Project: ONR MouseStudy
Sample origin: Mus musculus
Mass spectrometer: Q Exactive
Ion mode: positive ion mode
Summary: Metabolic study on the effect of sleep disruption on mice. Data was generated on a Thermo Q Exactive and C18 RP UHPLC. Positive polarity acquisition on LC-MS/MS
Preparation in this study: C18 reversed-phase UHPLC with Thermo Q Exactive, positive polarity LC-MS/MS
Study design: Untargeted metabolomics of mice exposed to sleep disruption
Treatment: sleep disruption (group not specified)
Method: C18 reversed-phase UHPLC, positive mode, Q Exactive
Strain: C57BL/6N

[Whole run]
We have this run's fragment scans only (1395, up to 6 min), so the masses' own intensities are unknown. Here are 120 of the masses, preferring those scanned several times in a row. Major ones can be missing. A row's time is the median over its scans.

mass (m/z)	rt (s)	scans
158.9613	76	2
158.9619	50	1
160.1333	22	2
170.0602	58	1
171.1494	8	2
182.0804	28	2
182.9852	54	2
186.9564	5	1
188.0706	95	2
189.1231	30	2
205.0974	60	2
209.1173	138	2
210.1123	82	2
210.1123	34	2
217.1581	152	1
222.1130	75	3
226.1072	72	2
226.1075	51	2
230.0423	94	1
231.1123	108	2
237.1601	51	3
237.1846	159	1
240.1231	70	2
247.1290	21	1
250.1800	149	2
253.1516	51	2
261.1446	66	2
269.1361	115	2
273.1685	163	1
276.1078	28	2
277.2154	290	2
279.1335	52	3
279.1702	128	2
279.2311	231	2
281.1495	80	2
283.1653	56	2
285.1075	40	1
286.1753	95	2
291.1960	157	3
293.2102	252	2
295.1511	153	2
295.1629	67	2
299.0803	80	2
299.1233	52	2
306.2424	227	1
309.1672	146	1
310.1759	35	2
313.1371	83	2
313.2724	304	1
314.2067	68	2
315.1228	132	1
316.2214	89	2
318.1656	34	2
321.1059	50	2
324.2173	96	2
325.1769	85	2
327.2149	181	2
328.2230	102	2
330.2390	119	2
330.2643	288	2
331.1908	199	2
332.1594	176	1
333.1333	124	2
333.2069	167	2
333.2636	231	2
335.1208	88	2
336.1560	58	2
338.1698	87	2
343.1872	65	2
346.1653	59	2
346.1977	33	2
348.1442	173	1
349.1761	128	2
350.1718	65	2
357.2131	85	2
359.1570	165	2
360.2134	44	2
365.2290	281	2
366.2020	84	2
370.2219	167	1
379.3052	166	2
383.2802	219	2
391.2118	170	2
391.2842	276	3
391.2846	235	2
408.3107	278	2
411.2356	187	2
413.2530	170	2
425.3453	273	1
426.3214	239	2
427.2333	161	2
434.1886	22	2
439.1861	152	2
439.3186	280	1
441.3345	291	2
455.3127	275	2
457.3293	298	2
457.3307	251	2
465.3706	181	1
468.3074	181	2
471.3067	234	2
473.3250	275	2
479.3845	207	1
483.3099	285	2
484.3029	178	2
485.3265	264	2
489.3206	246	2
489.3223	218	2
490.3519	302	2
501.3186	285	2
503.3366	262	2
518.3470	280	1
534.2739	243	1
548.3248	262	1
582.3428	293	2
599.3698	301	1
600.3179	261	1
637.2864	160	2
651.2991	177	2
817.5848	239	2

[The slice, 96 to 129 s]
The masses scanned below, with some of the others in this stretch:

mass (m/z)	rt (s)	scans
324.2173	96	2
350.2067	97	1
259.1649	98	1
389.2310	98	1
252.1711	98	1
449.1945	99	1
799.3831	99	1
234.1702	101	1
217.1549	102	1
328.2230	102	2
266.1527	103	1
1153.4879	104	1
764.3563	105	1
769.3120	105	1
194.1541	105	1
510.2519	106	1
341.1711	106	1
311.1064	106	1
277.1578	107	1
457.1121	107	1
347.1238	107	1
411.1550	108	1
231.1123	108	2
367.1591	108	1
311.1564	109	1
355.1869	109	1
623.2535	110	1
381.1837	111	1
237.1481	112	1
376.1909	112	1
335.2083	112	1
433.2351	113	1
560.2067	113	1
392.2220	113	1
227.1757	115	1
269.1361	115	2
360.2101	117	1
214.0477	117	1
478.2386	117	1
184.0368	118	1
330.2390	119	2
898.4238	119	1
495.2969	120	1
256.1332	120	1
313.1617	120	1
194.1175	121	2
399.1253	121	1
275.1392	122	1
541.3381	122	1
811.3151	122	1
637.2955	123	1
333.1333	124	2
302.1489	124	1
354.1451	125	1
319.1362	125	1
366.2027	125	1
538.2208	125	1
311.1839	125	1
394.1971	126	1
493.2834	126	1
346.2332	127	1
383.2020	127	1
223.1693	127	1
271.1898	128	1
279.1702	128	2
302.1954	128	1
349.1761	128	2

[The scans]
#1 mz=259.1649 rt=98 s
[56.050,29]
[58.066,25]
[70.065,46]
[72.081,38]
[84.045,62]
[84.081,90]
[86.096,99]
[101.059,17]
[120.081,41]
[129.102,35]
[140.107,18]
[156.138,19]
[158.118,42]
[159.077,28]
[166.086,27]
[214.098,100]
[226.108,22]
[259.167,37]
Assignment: Likely formula C12H22N2O4 ([M+H]+, ion C12H23N2O4+). Estimated probability 0.95.
Peak formulas, by exact mass: 259.167: C12H23N2O4+ (precursor); 166.086: C9H12NO2+; 159.077: C6H11N2O3+ loss of C6H12O; 158.118: C8H16NO2+ loss of C4H7NO2; 156.138: C9H18NO+ loss of C3H5NO3; 140.107: C8H14NO+ loss of C4H9NO3; 129.102: C6H13N2O+ loss of C6H10O3; 120.081: C8H10N+; 101.059: C5H9O2+ loss of C7H14N2O2; 86.096: C5H12N+ loss of C7H11NO4; 84.081: C5H10N+ loss of C7H13NO4; 84.045: C4H6NO+ loss of C8H17NO3; 72.081: C4H10N+ loss of C8H13NO4; 70.065: C4H8N+ loss of C8H15NO4; 58.066: C3H8N+; 56.050: C3H6N+

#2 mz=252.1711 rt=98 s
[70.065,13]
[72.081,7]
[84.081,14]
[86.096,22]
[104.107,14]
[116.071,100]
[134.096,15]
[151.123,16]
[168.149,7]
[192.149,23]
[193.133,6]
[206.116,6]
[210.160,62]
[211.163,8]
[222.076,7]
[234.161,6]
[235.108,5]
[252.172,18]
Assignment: Likely formula C13H21N3O2 ([M+H]+, ion C13H22N3O2+). Estimated probability 0.78.
Peak formulas, by exact mass: 252.172: C13H22N3O2+ (precursor); 234.161: C13H20N3O+ loss of H2O; 210.160: C11H20N3O+ loss of C2H2O; 193.133: C11H17N2O+ loss of C2H5NO; 192.149: C11H18N3+ loss of C2H4O2; 168.149: C9H18N3+ loss of C4H4O2; 151.123: C9H15N2+ loss of C4H7NO2; 134.096: C9H12N+ loss of C4H10N2O2; 116.071: C5H10NO2+ loss of C8H12N2; 104.107: C5H14NO+ loss of C8H8N2O; 86.096: C5H12N+ loss of C8H10N2O2; 84.081: C5H10N+ loss of C8H12N2O2; 72.081: C4H10N+ loss of C9H12N2O2; 70.065: C4H8N+ loss of C9H14N2O2

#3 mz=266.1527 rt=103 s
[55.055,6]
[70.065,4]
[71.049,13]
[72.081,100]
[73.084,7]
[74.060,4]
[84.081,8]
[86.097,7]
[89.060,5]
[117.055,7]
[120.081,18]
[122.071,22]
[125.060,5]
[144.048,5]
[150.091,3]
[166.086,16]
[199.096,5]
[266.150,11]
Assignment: Tentative formulas, best first: C18H20NO+ 0.25. Fragments with one fitting formula: 120.081 C8H10N+, 117.055 C5H9O3+, 89.060 C4H9O2+, 86.097 C5H12N+, 84.081 C5H10N+, 72.081 C4H10N+, 55.055 C4H7+. Possible markers: 120.081 (phenylalanine immonium).

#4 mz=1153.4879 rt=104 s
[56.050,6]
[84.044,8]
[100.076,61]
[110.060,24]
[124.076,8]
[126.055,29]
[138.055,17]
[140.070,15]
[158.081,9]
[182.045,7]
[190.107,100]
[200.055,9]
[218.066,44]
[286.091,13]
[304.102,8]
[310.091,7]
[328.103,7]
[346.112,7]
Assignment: Fragments with one fitting formula: 84.044 C4H6NO+, 56.050 C3H6N+.

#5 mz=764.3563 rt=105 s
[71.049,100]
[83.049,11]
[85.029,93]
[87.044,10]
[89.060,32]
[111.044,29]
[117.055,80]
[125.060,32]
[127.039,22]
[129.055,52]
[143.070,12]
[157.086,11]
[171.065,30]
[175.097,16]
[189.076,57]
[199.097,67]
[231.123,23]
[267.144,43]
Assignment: Fragments with one fitting formula: 157.086 C8H13O3+, 117.055 C5H9O3+, 89.060 C4H9O2+, 87.044 C4H7O2+, 85.029 C4H5O2+, 71.049 C4H7O+. Possible markers: 89.060 (polyethylene glycol unit).

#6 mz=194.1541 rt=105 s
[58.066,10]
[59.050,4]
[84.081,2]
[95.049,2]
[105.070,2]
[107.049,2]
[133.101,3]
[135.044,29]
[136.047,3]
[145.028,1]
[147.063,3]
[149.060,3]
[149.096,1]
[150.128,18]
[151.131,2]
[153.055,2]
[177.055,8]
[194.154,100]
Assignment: Ion formula probably C12H20NO+.

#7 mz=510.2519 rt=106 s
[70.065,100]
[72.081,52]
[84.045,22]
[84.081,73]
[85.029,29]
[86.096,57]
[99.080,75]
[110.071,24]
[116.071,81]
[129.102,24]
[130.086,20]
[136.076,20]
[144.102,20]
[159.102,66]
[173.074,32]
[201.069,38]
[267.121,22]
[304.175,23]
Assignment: Ion formula probably C22H40NO12+. This scan alone may not settle the call. Estimated probability 0.60.
Peak formulas, by exact mass: 304.175: C14H26NO6+; 267.121: C14H19O5+; 201.069: C16H9+; 159.102: C8H15O3+; 99.080: C6H11O+; 85.029: C4H5O2+

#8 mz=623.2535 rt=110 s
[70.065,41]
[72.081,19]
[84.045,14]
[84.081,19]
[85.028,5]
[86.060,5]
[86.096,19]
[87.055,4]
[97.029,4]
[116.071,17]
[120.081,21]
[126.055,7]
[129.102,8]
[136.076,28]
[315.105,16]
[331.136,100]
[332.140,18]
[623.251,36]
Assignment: Fragments with one fitting formula: 120.081 C8H10N+, 116.071 C5H10NO2+, 86.096 C5H12N+, 85.028 C4H5O2+, 84.081 C5H10N+, 84.045 C4H6NO+, 72.081 C4H10N+, 70.065 C4H8N+. Possible markers: 120.081 (phenylalanine immonium), 86.096 (leucine or isoleucine immonium), 84.081 (lysine or pipecolate immonium).

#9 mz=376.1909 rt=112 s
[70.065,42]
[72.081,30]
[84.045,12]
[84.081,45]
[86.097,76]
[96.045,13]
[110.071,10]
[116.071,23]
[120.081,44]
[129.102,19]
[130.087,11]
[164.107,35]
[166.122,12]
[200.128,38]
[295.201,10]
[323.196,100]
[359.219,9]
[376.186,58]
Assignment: Fragments with one fitting formula: 130.087 C6H12NO2+, 120.081 C8H10N+, 116.071 C5H10NO2+, 86.097 C5H12N+, 84.081 C5H10N+, 84.045 C4H6NO+, 72.081 C4H10N+, 70.065 C4H8N+. Possible markers: 120.081 (phenylalanine immonium), 86.097 (leucine or isoleucine immonium), 84.081 (lysine or pipecolate immonium).

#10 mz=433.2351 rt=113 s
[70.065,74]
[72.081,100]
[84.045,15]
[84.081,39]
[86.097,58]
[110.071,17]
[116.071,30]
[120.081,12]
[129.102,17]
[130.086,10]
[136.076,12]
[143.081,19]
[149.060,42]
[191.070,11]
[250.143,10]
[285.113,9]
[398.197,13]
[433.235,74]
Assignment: Ion formula probably C23H33N2O6+. This scan alone may not settle the call. Estimated probability 0.85.
Peak formulas, by exact mass: 433.235: C23H33N2O6+ (precursor); 398.197: C23H28NO5+ loss of H2O + NH3; 285.113: C17H17O4+ loss of C6H16N2O2; 250.143: C14H20NO3+ loss of C9H13NO3; 191.070: C11H11O3+; 149.060: C9H9O2+; 143.081: C6H11N2O2+; 136.076: C8H10NO+; 130.086: C6H12NO2+; 129.102: C6H13N2O+; 120.081: C8H10N+; 116.071: C5H10NO2+; 86.097: C5H12N+; 84.081: C5H10N+; 84.045: C4H6NO+; 72.081: C4H10N+; 70.065: C4H8N+

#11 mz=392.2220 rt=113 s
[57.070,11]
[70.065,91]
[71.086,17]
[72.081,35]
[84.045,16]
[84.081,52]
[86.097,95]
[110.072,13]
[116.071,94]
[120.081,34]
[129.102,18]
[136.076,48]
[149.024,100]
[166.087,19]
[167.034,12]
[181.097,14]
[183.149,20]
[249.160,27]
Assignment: Fragments with one fitting formula: 120.081 C8H10N+, 116.071 C5H10NO2+, 86.097 C5H12N+, 84.081 C5H10N+, 84.045 C4H6NO+, 72.081 C4H10N+, 71.086 C5H11+, 70.065 C4H8N+, 57.070 C4H9+. Possible markers: 120.081 (phenylalanine immonium), 86.097 (leucine or isoleucine immonium), 84.081 (lysine or pipecolate immonium).

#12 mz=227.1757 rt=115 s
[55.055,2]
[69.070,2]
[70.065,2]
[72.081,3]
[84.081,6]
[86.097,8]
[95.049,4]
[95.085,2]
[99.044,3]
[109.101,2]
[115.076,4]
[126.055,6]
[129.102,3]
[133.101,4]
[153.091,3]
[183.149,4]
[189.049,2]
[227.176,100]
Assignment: Ion formula probably C12H23N2O2+. The call may need more than this one scan. Estimated probability 0.78.
Peak formulas, by exact mass: 227.176: C12H23N2O2+ (precursor); 183.149: C10H19N2O+ loss of C2H4O; 153.091: C9H13O2+ loss of C3H10N2; 129.102: C6H13N2O+ loss of C6H10O; 126.055: C6H8NO2+ loss of C6H15N; 115.076: C6H11O2+ loss of C6H12N2; 109.101: C8H13+ loss of C4H10N2O2; 99.044: C5H7O2+ loss of C7H16N2; 95.085: C7H11+ loss of C5H12N2O2; 95.049: C6H7O+ loss of C6H16N2O; 86.097: C5H12N+ loss of C7H11NO2; 84.081: C5H10N+ loss of C7H13NO2; 72.081: C4H10N+ loss of C8H13NO2; 70.065: C4H8N+ loss of C8H15NO2; 69.070: C5H9+ loss of C7H14N2O2; 55.055: C4H7+ loss of C8H16N2O2

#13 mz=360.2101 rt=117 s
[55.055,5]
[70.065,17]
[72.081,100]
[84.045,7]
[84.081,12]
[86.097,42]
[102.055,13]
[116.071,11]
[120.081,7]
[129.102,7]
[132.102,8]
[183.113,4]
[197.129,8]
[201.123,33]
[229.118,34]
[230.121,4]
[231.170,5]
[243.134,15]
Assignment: Likely formula C16H29N3O6 ([M+H]+, ion C16H30N3O6+). Estimated probability 0.99.
Ranked candidates for C16H29N3O6 [M+H]+: Val-Glu-Ile, CCC(C)C(NC(=O)C(CCC(=O)O)NC(=O)C(N)C(C)C)C(=O)O, p=0.07; Glu-Val-Ile, CCC(C)C(NC(=O)C(NC(=O)C(N)CCC(=O)O)C(C)C)C(=O)O, p=0.03; none of these, p=0.90
Peak formulas, by exact mass: 243.134: C11H19N2O4+ loss of C5H11NO2; 231.170: C11H23N2O3+ loss of C5H7NO3; 229.118: C10H17N2O4+ loss of C6H13NO2; 201.123: C9H17N2O3+ loss of C7H13NO3; 197.129: C10H17N2O2+ loss of C6H13NO4; 132.102: C6H14NO2+; 129.102: C6H13N2O+; 120.081: C8H10N+; 116.071: C5H10NO2+; 102.055: C4H8NO2+; 86.097: C5H12N+; 84.081: C5H10N+; 84.045: C4H6NO+; 72.081: C4H10N+; 70.065: C4H8N+; 55.055: C4H7+

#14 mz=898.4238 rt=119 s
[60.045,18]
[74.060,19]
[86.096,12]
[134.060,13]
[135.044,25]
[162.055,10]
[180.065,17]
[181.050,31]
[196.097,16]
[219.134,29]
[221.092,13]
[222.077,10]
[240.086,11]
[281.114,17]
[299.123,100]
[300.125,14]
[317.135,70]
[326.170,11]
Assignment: Ion formula probably C35H61N11NaO15+. Another ion of the same compound would help confirm this. Estimated probability 0.61.
Peak formulas, by exact mass: 221.092: C11H13N2O3+; 196.097: C10H14NO3+; 180.065: C9H10NO3+; 162.055: C9H8NO2+; 135.044: C8H7O2+; 134.060: C8H8NO+; 86.096: C5H12N+; 74.060: C3H8NO+; 60.045: C2H6NO+

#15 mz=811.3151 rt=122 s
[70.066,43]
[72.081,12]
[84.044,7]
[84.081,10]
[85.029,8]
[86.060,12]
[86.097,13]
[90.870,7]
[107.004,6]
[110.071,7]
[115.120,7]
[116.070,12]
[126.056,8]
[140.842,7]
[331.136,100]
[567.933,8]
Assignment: Fragments with one fitting formula: 126.056 C6H8NO2+, 116.070 C5H10NO2+, 86.097 C5H12N+, 86.060 C4H8NO+, 85.029 C4H5O2+, 84.081 C5H10N+, 84.044 C4H6NO+, 72.081 C4H10N+, 70.066 C4H8N+. Possible markers: 70.066 (proline immonium).

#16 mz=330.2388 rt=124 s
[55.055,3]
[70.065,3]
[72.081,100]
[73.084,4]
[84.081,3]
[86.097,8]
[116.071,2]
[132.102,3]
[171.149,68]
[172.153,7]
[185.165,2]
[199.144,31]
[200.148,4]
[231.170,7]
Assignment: Likely formula C16H31N3O4 ([M+H]+, ion C16H32N3O4+). Estimated probability 0.99.
Ranked candidates for C16H31N3O4 [M+H]+: Val-Val-Leu, CC(C)CC(NC(=O)C(NC(=O)C(N)C(C)C)C(C)C)C(=O)O, p=0.29; Val-Val-Ile, CCC(C)C(NC(=O)C(NC(=O)C(N)C(C)C)C(C)C)C(=O)O, p=0.18; none of these, p=0.53
Peak formulas, by exact mass: 231.170: C11H23N2O3+ loss of C5H9NO; 199.144: C10H19N2O2+ loss of C6H13NO2; 171.149: C9H19N2O+ loss of C7H13NO3; 86.097: C5H12N+; 72.081: C4H10N+

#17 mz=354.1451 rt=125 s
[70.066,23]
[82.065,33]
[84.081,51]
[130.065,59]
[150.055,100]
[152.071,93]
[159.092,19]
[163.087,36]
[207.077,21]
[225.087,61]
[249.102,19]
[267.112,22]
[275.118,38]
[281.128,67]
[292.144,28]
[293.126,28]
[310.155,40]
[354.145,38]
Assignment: [M+H]+ of C19H19N3O4; best candidate, uncertain: Cc1ncc(CO)c(C2NC(C(=O)O)Cc3c2[nH]c2ccccc32)c1O. Estimated probability 0.53.
Ranked candidates for C19H19N3O4 [M+H]+: Cc1ncc(CO)c(C2NC(C(=O)O)Cc3c2[nH]c2ccccc32)c1O, p=0.53; none of these, p=0.47
Peak formulas, by exact mass: 354.145: C19H20N3O4+ (precursor); 310.155: C18H20N3O2+ loss of CO2; 292.144: C18H18N3O+ loss of CH2O3; 281.128: C17H17N2O2+ loss of C2H3NO2; 275.118: C18H15N2O+ loss of CH5NO3; 267.112: C16H15N2O2+ loss of C3H5NO2; 249.102: C16H13N2O+ loss of C3H7NO3; 225.087: C10H13N2O4+ loss of C9H7N; 207.077: C10H11N2O3+ loss of C9H9NO; 163.087: C9H11N2O+ loss of C10H9NO3; 159.092: C10H11N2+ loss of C9H9NO4; 152.071: C8H10NO2+; 150.055: C8H8NO2+; 130.065: C9H8N+; 84.081: C5H10N+; 82.065: C5H8N+; 70.066: C4H8N+

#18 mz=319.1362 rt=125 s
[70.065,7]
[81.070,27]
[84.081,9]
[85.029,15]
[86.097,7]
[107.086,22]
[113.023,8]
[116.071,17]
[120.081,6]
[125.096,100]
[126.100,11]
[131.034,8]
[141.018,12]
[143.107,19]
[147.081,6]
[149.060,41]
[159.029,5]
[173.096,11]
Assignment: Ion formula probably C14H23O8+. This scan alone may not settle the call. Estimated probability 0.67.
Peak formulas, by exact mass: 173.096: C12H13O+; 159.029: C6H7O5+ loss of C8H16O3; 149.060: C9H9O2+; 147.081: C10H11O+; 143.107: C8H15O2+ loss of C6H8O6; 141.018: C6H5O4+ loss of C8H18O4; 131.034: C5H7O4+ loss of C9H16O4; 125.096: C8H13O+ loss of C6H10O7; 113.023: C5H5O3+; 107.086: C8H11+; 85.029: C4H5O2+; 81.070: C6H9+

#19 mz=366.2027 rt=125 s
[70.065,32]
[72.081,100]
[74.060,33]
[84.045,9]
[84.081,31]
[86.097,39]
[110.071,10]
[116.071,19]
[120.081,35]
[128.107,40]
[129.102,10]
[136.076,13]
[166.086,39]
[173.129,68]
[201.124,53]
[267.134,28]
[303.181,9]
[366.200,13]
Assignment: Likely formula C18H27N3O5 ([M+H]+, ion C18H28N3O5+). Estimated probability 0.97.
Ranked candidates for C18H27N3O5 [M+H]+: Val-Thr-Phe, CC(C)C(N)C(=O)NC(C(=O)NC(Cc1ccccc1)C(=O)O)C(C)O, p=0.26; Thr-Val-Phe, CC(C)C(NC(=O)C(N)C(C)O)C(=O)NC(Cc1ccccc1)C(=O)O, p=0.08; none of these, p=0.66
Peak formulas, by exact mass: 366.200: C18H28N3O5+ (precursor); 267.134: C13H19N2O4+ loss of C5H9NO; 201.124: C9H17N2O3+ loss of C9H11NO2; 173.129: C8H17N2O2+ loss of C10H11NO3; 166.086: C9H12NO2+; 136.076: C8H10NO+; 129.102: C6H13N2O+; 128.107: C7H14NO+; 120.081: C8H10N+; 116.071: C5H10NO2+; 110.071: C5H8N3+; 86.097: C5H12N+; 84.081: C5H10N+; 84.045: C4H6NO+; 74.060: C3H8NO+; 72.081: C4H10N+; 70.065: C4H8N+

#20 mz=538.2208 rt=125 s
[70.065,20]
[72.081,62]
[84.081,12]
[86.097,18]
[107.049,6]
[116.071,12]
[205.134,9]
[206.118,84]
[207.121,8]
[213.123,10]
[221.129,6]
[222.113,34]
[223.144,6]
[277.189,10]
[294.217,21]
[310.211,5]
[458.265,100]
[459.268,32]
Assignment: Likely formula C25H35N3O8S ([M+H]+, ion C25H36N3O8S+). This scan alone may not settle the call. Estimated probability 0.89.
Peak formulas, by exact mass: 458.265: C25H36N3O5+ loss of SO3; 310.211: C16H28N3O3+; 294.217: C16H28N3O2+; 223.144: C12H19N2O2+; 222.113: C12H16NO3+; 221.129: C12H17N2O2+; 213.123: C10H17N2O3+; 206.118: C12H16NO2+; 205.134: C12H17N2O+; 116.071: C5H10NO2+; 107.049: C7H7O+; 86.097: C5H12N+; 84.081: C5H10N+; 72.081: C4H10N+; 70.065: C4H8N+

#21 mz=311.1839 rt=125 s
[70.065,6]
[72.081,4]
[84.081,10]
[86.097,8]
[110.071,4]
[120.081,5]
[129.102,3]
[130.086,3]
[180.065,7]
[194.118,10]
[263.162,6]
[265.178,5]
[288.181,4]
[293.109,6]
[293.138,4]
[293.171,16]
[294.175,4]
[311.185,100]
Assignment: Mass differences fit CH2O2 to 265.178. Fragments with one fitting formula: 120.081 C8H10N+, 86.097 C5H12N+, 84.081 C5H10N+, 72.081 C4H10N+, 70.065 C4H8N+. Possible markers: 120.081 (phenylalanine immonium), 86.097 (leucine or isoleucine immonium), 84.081 (lysine or pipecolate immonium).

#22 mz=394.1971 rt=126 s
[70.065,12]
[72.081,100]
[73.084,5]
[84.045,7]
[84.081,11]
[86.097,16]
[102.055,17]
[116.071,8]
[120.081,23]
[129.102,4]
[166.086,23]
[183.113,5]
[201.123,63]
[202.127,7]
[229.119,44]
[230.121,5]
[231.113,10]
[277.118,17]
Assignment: Likely Val-Glu-Phe, CC(C)C(N)C(=O)NC(CCC(=O)O)C(=O)NC(Cc1ccccc1)C(=O)O or a close isomer (C19H27N3O6, [M+H]+). Estimated probability 0.70.
Peak formulas, by exact mass: 277.118: C14H17N2O4+ loss of C5H11NO2; 231.113: C13H15N2O2+ loss of C6H13NO4; 229.119: C10H17N2O4+ loss of C9H11NO2; 201.123: C9H17N2O3+ loss of C10H11NO3; 183.113: C9H15N2O2+; 166.086: C9H12NO2+; 129.102: C6H13N2O+; 120.081: C8H10N+; 116.071: C5H10NO2+; 102.055: C4H8NO2+; 86.097: C5H12N+; 84.081: C5H10N+; 84.045: C4H6NO+; 72.081: C4H10N+; 70.065: C4H8N+

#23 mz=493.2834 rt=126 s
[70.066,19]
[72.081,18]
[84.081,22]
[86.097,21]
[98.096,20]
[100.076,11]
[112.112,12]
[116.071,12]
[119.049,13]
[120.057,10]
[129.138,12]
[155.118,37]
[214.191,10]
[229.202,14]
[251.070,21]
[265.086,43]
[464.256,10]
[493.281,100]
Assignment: [M+H]+ of C28H36N4O4; a weak lead is O=C1C2c3cc(ccc3OC2c2ccc(O)cc2)C2CC(O)=NCCCN1CCCCNCCCN2 or something close to it. Estimated probability 0.51.
Ranked candidates for C28H36N4O4 [M+H]+: O=C1C2c3cc(ccc3OC2c2ccc(O)cc2)C2CC(O)=NCCCN1CCCCNCCCN2, p=0.37; O=C1CC2NCCCNCCCCN(CCCN1)C(=O)C=Cc1ccc(O)c(c1)Oc1ccc2cc1, p=0.06; O=C1CC2NCCCCNCCCN(CCCN1)C(=O)C1c3cc2ccc3OC1c1ccc(O)cc1, p=0.04; O=C1CC2NCCCNCCCCN(CCCN1)C(=O)C1c3c(cccc32)OC1c1ccc(O)cc1, p=0.04; none of these, p=0.49
Peak formulas, by exact mass: 493.281: C28H37N4O4+ (precursor); 464.256: C27H34N3O4+ loss of CH3N; 265.086: C17H13O3+; 251.070: C16H11O3+; 229.202: C11H25N4O+; 214.191: C11H24N3O+; 155.118: C8H15N2O+; 129.138: C7H17N2+; 120.057: C8H8O+•; 119.049: C8H7O+; 116.071: C5H10NO2+; 112.112: C7H14N+; 100.076: C5H10NO+; 98.096: C6H12N+; 86.097: C5H12N+; 84.081: C5H10N+; 72.081: C4H10N+; 70.066: C4H8N+

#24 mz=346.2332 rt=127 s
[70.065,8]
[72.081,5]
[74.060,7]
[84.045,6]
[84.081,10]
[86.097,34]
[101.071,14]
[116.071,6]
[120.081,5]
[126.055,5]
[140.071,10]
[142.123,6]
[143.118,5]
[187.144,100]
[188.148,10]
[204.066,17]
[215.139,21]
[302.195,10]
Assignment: Likely formula C16H31N3O5 ([M+H]+, ion C16H32N3O5+). Estimated probability 0.96.
Ranked candidates for C16H31N3O5 [M+H]+: Thr-Ile-Ile, CCC(C)C(NC(=O)C(NC(=O)C(N)C(C)O)C(C)CC)C(=O)O, p=0.18; Thr-Leu-Ile, CCC(C)C(NC(=O)C(CC(C)C)NC(=O)C(N)C(C)O)C(=O)O, p=0.05; Thr-Ile-Leu, CCC(C)C(NC(=O)C(N)C(C)O)C(=O)NC(CC(C)C)C(=O)O, p=0.04; none of these, p=0.73
Peak formulas, by exact mass: 302.195: C15H28NO5+ loss of CH4N2; 215.139: C10H19N2O3+ loss of C6H13NO2; 187.144: C9H19N2O2+ loss of C7H13NO3; 143.118: C7H15N2O+; 142.123: C8H16NO+; 140.071: C7H10NO2+; 126.055: C6H8NO2+; 120.081: C8H10N+; 116.071: C5H10NO2+; 101.071: C4H9N2O+; 86.097: C5H12N+; 84.081: C5H10N+; 84.045: C4H6NO+; 74.060: C3H8NO+; 72.081: C4H10N+; 70.065: C4H8N+

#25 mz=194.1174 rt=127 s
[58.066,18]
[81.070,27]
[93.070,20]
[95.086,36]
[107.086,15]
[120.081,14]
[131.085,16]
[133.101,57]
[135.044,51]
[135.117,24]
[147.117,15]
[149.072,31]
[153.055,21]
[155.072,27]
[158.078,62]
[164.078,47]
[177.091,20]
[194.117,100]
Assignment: Composition C11H16NO2+; not identified further. Estimated probability 0.99.
Peak formulas, by exact mass: 194.117: C11H16NO2+ (precursor); 177.091: C11H13O2+ loss of NH3; 135.117: C10H15+ loss of CHNO2; 135.044: C8H7O2+ loss of C3H9N; 131.085: C10H11+ loss of CH5NO2; 120.081: C8H10N+ loss of C3H6O2; 107.086: C8H11+ loss of C3H5NO2; 95.086: C7H11+ loss of C4H5NO2; 93.070: C7H9+ loss of C4H7NO2; 81.070: C6H9+ loss of C5H7NO2; 58.066: C3H8N+ loss of C8H8O2

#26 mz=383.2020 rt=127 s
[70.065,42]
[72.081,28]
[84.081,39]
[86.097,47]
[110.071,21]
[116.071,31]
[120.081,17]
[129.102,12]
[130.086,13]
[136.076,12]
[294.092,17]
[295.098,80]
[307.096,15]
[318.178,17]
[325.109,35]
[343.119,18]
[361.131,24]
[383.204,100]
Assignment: Fragments with one fitting formula: 120.081 C8H10N+, 116.071 C5H10NO2+, 86.097 C5H12N+, 84.081 C5H10N+, 72.081 C4H10N+, 70.065 C4H8N+. Possible markers: 120.081 (phenylalanine immonium), 86.097 (leucine or isoleucine immonium), 84.081 (lysine or pipecolate immonium).

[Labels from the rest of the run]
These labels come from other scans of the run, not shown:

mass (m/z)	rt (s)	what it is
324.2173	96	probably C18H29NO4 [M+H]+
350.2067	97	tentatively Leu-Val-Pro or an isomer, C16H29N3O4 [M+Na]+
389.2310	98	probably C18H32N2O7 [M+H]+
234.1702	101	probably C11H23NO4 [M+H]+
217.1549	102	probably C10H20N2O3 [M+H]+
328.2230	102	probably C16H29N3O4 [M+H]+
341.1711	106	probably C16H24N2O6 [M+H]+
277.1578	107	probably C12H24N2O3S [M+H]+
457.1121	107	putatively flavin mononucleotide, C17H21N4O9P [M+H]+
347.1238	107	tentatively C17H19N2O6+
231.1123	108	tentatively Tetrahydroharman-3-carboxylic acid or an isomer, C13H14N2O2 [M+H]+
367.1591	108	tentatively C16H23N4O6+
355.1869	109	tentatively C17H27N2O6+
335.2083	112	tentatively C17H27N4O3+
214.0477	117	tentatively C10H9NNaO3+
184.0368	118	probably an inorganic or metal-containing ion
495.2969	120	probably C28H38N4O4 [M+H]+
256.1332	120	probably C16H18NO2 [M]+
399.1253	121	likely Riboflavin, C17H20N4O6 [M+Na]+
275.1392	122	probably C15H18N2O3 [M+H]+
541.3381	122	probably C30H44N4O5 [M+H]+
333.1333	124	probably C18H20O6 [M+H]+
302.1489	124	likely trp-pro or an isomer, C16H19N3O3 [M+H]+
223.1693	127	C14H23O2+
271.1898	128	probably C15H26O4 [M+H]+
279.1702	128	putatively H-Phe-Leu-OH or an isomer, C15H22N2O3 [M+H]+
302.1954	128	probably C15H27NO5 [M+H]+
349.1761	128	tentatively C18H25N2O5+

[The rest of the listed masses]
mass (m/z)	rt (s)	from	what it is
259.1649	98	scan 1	probably C12H22N2O4 [M+H]+
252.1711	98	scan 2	probably C13H21N3O2 [M+H]+
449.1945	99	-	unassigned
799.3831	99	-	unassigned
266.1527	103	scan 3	unassigned
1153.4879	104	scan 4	unassigned
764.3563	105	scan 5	unassigned
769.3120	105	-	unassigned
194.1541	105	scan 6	tentatively C12H20NO+
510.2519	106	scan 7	tentatively C22H40NO12+
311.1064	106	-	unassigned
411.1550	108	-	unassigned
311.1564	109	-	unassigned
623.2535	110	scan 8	unassigned
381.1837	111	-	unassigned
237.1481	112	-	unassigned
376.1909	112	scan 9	unassigned
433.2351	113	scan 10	tentatively C23H33N2O6+
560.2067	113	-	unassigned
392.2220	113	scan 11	unassigned
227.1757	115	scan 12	tentatively C12H23N2O2+
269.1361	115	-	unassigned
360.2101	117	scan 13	probably C16H29N3O6 [M+H]+
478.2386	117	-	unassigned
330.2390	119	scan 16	probably C16H31N3O4 [M+H]+
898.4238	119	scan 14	tentatively C35H61N11NaO15+
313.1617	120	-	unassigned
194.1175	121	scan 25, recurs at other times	C11H16NO2+ (perhaps background, or a peak's tail)
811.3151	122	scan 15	unassigned
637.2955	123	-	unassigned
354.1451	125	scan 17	tentatively Cc1ncc(CO)c(C2NC(C(=O)O)Cc3c2[nH]c2ccccc32)c1O, C19H19N3O4 [M+H]+
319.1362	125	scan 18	tentatively C14H23O8+
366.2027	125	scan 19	probably C18H27N3O5 [M+H]+
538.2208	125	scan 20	probably C25H35N3O8S [M+H]+
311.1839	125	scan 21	unassigned
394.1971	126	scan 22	likely Val-Glu-Phe or an isomer, C19H27N3O6 [M+H]+
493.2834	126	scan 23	tentatively O=C1C2c3cc(ccc3OC2c2ccc(O)cc2)C2CC(O)=NCCCN1CCCCNCCCN2 or an isomer, C28H36N4O4 [M+H]+
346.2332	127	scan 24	probably C16H31N3O5 [M+H]+
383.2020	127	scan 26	unassigned